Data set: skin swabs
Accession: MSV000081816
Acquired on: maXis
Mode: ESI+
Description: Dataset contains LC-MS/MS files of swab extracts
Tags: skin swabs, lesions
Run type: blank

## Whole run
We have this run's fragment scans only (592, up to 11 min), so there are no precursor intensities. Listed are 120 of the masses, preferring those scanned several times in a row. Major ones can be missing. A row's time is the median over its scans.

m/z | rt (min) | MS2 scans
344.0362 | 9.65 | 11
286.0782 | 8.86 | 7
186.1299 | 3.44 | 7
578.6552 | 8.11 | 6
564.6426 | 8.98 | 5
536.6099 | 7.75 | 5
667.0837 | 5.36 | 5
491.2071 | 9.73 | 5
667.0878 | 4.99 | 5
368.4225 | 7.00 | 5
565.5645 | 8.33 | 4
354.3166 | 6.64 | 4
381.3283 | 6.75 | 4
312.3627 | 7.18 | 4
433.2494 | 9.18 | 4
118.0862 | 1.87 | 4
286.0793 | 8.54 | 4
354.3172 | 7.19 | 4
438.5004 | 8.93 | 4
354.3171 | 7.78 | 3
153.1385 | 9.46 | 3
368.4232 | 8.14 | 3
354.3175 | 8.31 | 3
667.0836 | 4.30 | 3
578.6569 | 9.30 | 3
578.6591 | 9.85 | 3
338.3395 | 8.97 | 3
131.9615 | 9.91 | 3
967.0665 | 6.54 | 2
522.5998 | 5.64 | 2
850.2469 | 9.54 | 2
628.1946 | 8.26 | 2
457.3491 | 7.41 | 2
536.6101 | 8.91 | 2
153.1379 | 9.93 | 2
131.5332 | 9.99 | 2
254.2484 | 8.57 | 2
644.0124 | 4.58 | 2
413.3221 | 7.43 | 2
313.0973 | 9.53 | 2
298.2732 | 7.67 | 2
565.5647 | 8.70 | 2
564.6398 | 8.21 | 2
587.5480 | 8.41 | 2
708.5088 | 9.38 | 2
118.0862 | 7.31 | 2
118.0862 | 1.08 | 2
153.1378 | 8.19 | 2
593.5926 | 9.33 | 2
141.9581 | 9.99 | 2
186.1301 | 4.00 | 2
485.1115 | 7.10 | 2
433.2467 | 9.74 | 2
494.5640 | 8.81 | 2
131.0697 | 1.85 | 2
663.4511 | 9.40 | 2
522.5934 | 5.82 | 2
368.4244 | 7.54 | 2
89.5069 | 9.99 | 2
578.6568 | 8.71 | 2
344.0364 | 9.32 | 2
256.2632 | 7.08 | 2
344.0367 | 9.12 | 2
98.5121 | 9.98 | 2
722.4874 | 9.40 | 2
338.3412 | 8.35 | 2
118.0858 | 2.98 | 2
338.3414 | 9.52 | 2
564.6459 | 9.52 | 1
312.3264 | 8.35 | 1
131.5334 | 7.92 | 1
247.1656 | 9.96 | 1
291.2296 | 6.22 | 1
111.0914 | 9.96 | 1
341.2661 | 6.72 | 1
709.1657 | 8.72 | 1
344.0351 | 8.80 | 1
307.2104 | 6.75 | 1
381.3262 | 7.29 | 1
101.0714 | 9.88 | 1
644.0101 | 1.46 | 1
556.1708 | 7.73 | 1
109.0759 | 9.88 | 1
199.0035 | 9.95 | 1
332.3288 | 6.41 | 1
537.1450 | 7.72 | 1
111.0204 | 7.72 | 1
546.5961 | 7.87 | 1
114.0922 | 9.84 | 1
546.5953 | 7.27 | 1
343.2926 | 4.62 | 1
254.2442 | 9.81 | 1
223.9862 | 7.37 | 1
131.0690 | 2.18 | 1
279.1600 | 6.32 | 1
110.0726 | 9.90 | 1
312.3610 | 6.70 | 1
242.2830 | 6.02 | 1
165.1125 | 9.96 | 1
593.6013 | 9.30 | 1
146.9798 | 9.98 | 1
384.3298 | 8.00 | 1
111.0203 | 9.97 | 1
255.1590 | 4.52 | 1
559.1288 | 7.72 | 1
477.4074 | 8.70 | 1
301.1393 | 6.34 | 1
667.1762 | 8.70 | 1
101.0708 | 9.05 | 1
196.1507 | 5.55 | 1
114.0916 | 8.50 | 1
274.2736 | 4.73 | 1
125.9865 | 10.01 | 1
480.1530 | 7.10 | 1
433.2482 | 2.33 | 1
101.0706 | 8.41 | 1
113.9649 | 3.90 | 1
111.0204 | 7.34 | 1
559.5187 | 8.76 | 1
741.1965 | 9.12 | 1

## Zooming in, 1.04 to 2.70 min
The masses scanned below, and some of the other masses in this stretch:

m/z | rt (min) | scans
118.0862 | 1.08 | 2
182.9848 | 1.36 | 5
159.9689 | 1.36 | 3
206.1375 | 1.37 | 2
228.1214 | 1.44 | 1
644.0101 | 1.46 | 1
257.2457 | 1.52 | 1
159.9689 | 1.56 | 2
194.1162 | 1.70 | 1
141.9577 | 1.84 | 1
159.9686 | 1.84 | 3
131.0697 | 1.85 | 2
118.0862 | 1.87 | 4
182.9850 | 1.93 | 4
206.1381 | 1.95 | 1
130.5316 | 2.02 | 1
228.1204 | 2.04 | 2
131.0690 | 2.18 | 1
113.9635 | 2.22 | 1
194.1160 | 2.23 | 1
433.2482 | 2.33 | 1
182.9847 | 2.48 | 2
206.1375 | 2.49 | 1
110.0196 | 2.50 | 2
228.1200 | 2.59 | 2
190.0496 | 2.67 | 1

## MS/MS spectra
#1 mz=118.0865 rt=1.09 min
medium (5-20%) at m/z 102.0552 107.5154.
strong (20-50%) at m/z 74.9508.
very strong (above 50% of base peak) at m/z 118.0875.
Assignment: Best ion formula, uncertain: C5H12NO2+. This scan alone may not settle the call.

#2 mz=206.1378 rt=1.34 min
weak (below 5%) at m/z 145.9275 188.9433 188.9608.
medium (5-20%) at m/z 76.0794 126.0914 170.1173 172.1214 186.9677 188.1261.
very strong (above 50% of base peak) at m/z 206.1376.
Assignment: Tentatively Dexpanthenol, CC(C)(CO)C(O)C(=O)NCCCO (C9H19NO4, [M+H]+). This scan alone may not settle the call. (p = 0.62).
Assigned peaks:
206.1376 precursor
188.1261 C9H18NO3+ loss of H2O
170.1173 C9H16NO2+ loss of 2 H2O
126.0914 C7H12NO+
Candidates for C9H19NO4 [M+H]+, with the chance of each:
Dexpanthenol, CC(C)(CO)C(O)C(=O)NCCCO (62%)
CC(O)CNC(=O)C(O)C(C)(C)CO (in silico) (5%)
other (33%)

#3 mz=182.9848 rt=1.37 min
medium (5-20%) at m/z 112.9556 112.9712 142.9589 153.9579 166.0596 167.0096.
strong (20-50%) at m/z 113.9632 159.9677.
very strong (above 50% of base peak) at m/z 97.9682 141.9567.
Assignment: Likely inorganic or metal-containing ion. (p = 0.80)

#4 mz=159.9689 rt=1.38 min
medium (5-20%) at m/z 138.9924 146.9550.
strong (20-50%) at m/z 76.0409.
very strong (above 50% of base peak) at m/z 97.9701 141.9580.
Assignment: Best ion formula, uncertain: C4H2NO4S+. This scan alone may not settle the call. (p = 0.79).
Assigned peaks:
141.9580 C4NO3S+ loss of H2O
97.9701 C3NOS+ loss of CH2O3

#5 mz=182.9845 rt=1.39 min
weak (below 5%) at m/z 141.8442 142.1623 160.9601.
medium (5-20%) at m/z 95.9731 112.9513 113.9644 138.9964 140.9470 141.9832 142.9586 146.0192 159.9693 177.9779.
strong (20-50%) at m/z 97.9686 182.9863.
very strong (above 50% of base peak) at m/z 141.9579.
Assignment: Likely inorganic or metal-containing ion. (p = 0.80)

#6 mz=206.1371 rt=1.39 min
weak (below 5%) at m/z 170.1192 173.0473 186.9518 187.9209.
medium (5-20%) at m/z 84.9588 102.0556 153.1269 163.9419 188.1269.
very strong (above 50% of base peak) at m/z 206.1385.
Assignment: Tentatively Dexpanthenol, CC(C)(CO)C(O)C(=O)NCCCO (C9H19NO4, [M+H]+). This scan alone may not settle the call. (p = 0.70).
Assigned peaks:
206.1385 precursor
188.1269 C9H18NO3+ loss of H2O
170.1192 C9H16NO2+ loss of 2 H2O
102.0556 C4H8NO2+
Candidates for C9H19NO4 [M+H]+, with the chance of each:
Dexpanthenol, CC(C)(CO)C(O)C(=O)NCCCO (70%)
CC(O)CNC(=O)C(O)C(C)(C)CO (in silico) (4%)
other (26%)

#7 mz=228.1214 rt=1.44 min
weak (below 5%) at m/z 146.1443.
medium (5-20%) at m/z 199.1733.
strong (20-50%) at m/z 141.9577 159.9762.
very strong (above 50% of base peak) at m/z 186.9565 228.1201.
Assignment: Composition C9H19NNaO4+; not identified further. This ion alone may not settle the call.

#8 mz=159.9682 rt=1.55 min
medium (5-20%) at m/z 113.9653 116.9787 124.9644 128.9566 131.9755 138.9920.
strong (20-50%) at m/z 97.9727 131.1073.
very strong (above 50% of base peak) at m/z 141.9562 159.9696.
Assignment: Best ion formula, uncertain: C4H2NO4S+. This scan alone may not settle the call.

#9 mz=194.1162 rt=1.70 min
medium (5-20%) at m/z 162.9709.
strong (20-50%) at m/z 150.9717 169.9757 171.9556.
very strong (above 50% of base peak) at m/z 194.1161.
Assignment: Best ion formula, uncertain: C11H16NO2+. This scan alone may not settle the call.

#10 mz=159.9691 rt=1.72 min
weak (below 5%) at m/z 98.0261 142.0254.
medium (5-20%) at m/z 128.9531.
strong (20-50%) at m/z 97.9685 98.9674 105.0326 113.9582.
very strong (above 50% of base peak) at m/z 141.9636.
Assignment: Best ion formula, uncertain: C4H2NO4S+. This scan alone may not settle the call. Some main peaks are unassigned, so the spectrum may be mixed.

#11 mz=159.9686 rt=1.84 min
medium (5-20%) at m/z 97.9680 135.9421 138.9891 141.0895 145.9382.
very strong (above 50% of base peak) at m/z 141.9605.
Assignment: Best ion formula, uncertain: C4H2NO4S+. This scan alone may not settle the call. (p = 0.79).
Assigned peaks:
141.9605 C4NO3S+ loss of H2O
97.9680 C3NOS+ loss of CH2O3

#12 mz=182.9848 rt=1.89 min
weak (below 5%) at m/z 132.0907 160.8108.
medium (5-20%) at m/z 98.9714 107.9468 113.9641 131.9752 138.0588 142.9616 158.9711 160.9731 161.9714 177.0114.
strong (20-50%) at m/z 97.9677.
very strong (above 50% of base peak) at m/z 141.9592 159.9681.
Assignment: Likely inorganic or metal-containing ion. (p = 0.80)

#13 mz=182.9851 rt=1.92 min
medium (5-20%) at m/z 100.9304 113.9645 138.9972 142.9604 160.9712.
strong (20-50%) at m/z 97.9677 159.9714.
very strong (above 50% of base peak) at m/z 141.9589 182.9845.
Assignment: Likely inorganic or metal-containing ion. (p = 0.80)

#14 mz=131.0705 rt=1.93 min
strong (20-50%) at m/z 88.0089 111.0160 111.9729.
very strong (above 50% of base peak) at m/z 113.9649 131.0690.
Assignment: Composition C6H11O3+; not identified further. This scan alone may not settle the call.

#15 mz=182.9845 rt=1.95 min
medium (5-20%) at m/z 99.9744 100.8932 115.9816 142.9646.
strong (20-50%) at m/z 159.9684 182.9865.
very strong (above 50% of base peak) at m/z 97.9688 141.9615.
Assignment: Likely inorganic or metal-containing ion. (p = 0.80)

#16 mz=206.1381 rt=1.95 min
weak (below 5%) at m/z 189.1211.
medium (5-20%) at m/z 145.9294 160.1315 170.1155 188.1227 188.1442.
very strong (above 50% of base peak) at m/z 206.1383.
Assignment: C9H20NO4+; most likely C9H19NO4 as [M+H]+. No structure assigned.

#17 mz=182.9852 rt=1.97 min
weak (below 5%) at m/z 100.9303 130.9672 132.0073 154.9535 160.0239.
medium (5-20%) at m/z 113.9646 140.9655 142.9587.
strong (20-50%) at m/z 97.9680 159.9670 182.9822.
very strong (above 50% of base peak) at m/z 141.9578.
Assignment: Likely inorganic or metal-containing ion. (p = 0.80)

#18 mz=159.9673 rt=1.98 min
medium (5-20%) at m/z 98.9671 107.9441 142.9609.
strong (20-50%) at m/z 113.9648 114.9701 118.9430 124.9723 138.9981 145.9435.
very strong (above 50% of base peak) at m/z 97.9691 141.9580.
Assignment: Likely inorganic or metal-containing ion. This scan alone may not settle the call. (p = 0.56)

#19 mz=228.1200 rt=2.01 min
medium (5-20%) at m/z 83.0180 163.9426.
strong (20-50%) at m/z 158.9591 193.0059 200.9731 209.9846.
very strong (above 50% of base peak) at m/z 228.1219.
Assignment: Best ion formula, uncertain: C11H18NO4+. This scan alone may not settle the call. Some main peaks are unassigned, so the spectrum may be mixed.

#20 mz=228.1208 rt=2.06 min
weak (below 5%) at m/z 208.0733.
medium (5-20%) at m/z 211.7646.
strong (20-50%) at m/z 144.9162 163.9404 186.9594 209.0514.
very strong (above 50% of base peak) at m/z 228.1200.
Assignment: Best ion formula, uncertain: C9H19NNaO4+. This ion alone may not settle the call. Some main peaks are unassigned, so the spectrum may be mixed.

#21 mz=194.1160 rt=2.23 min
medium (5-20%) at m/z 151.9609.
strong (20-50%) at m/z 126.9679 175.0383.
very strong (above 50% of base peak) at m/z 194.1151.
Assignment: Best ion formula, uncertain: C11H16NO2+. This scan alone may not settle the call.

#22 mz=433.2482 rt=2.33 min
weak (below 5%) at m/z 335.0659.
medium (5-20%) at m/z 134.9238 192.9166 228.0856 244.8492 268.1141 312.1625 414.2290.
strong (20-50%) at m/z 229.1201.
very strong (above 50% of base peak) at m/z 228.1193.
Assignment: Likely Dexpanthenol, CC(C)(CO)C(O)C(=O)NCCCO (C9H19NO4, [2M+Na]+). This ion alone may not settle the call. (p = 0.71).
Assigned peaks:
312.1625 C12H26NO8+
228.1193 C9H19NNaO4+

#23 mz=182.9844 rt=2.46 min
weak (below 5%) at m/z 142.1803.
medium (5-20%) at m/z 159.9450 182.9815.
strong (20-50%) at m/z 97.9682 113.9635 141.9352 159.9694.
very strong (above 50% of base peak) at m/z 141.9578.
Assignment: Likely inorganic or metal-containing ion. (p = 0.80)

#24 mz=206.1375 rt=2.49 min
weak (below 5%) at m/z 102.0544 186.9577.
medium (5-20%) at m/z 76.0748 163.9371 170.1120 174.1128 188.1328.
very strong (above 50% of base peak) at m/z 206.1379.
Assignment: [M+H]+ of C9H19NO4; probably Dexpanthenol, CC(C)(CO)C(O)C(=O)NCCCO or a near isomer.

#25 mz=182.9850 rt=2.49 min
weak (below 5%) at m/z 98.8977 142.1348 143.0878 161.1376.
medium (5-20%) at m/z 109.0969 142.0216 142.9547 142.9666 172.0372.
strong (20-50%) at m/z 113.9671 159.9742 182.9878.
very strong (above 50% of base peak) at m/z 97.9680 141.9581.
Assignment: Likely inorganic or metal-containing ion. (p = 0.80)

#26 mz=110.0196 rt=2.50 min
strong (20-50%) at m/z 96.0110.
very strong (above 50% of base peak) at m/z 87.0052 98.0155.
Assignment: Likely inorganic or metal-containing ion. This scan alone may not settle the call. (p = 0.90)

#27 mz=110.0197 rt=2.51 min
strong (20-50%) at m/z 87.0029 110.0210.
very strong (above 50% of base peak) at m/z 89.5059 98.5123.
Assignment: Likely inorganic or metal-containing ion. This scan alone may not settle the call. (p = 0.90)

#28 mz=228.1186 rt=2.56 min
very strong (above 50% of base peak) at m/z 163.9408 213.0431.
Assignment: Best ion formula, uncertain: C9H19NNaO4+. This ion alone may not settle the call.

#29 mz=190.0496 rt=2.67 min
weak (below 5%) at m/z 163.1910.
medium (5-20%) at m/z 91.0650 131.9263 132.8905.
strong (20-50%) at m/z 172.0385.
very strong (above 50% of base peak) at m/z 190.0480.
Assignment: C10H8NO3+; most likely C10H7NO3 as [M+H]+. No structure assigned. (p = 0.93).
Assigned peaks:
190.0480 precursor
172.0385 C10H6NO2+ loss of H2O
Candidates for C10H7NO3 [M+H]+, with the chance of each:
4-oxo-1H-quinoline-3-carboxylic acid, O=C(O)c1cnc2ccccc2c1O (38%)
O=C(O)c1cc2ccccc2[nH]c1=O (5%)
8-hydroxyquinoline-7-carboxylic acid, O=C(O)c1ccc2cccnc2c1O (4%)
other (53%)

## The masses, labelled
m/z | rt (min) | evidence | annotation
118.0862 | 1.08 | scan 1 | tentatively C5H12NO2+
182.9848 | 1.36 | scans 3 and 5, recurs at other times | probably an inorganic or metal-containing ion (perhaps background, or a peak's tail)
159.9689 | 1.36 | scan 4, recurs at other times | tentatively C4H2NO4S+ (perhaps background, or a peak's tail)
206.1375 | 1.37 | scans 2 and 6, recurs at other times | tentatively Dexpanthenol, C9H19NO4 [M+H]+ (perhaps background, or a peak's tail)
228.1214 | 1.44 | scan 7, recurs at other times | probably C9H19NNaO4+ (perhaps background, or a peak's tail)
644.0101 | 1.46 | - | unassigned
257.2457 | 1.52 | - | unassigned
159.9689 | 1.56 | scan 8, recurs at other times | tentatively C4H2NO4S+ (perhaps background, or a peak's tail)
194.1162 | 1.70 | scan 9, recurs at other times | tentatively C11H16NO2+ (perhaps background, or a peak's tail)
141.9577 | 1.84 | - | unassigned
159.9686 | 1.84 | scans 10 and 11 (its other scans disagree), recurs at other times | tentatively C4H2NO4S+ (the spectrum may be mixed) (perhaps background, or a peak's tail)
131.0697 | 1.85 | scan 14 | probably C6H11O3+
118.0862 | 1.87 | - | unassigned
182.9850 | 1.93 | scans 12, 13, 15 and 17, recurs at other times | probably an inorganic or metal-containing ion (perhaps background, or a peak's tail)
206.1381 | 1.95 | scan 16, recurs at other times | probably C9H19NO4 [M+H]+ (perhaps background, or a peak's tail)
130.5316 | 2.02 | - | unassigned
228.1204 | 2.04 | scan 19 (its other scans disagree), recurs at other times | tentatively C11H18NO4+ (the spectrum may be mixed) (perhaps background, or a peak's tail)
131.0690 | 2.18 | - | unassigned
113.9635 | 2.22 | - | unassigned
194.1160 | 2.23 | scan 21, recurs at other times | tentatively C11H16NO2+ (perhaps background, or a peak's tail)
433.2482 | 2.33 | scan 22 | likely Dexpanthenol, C9H19NO4 [2M+Na]+
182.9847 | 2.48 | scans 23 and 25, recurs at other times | probably an inorganic or metal-containing ion (perhaps background, or a peak's tail)
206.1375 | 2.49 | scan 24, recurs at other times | likely Dexpanthenol or an isomer, C9H19NO4 [M+H]+ (perhaps background, or a peak's tail)
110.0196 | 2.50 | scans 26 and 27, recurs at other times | probably an inorganic or metal-containing ion (perhaps background, or a peak's tail)
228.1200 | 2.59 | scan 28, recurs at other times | tentatively C9H19NNaO4+ (perhaps background, or a peak's tail)
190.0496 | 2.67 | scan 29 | probably C10H7NO3 [M+H]+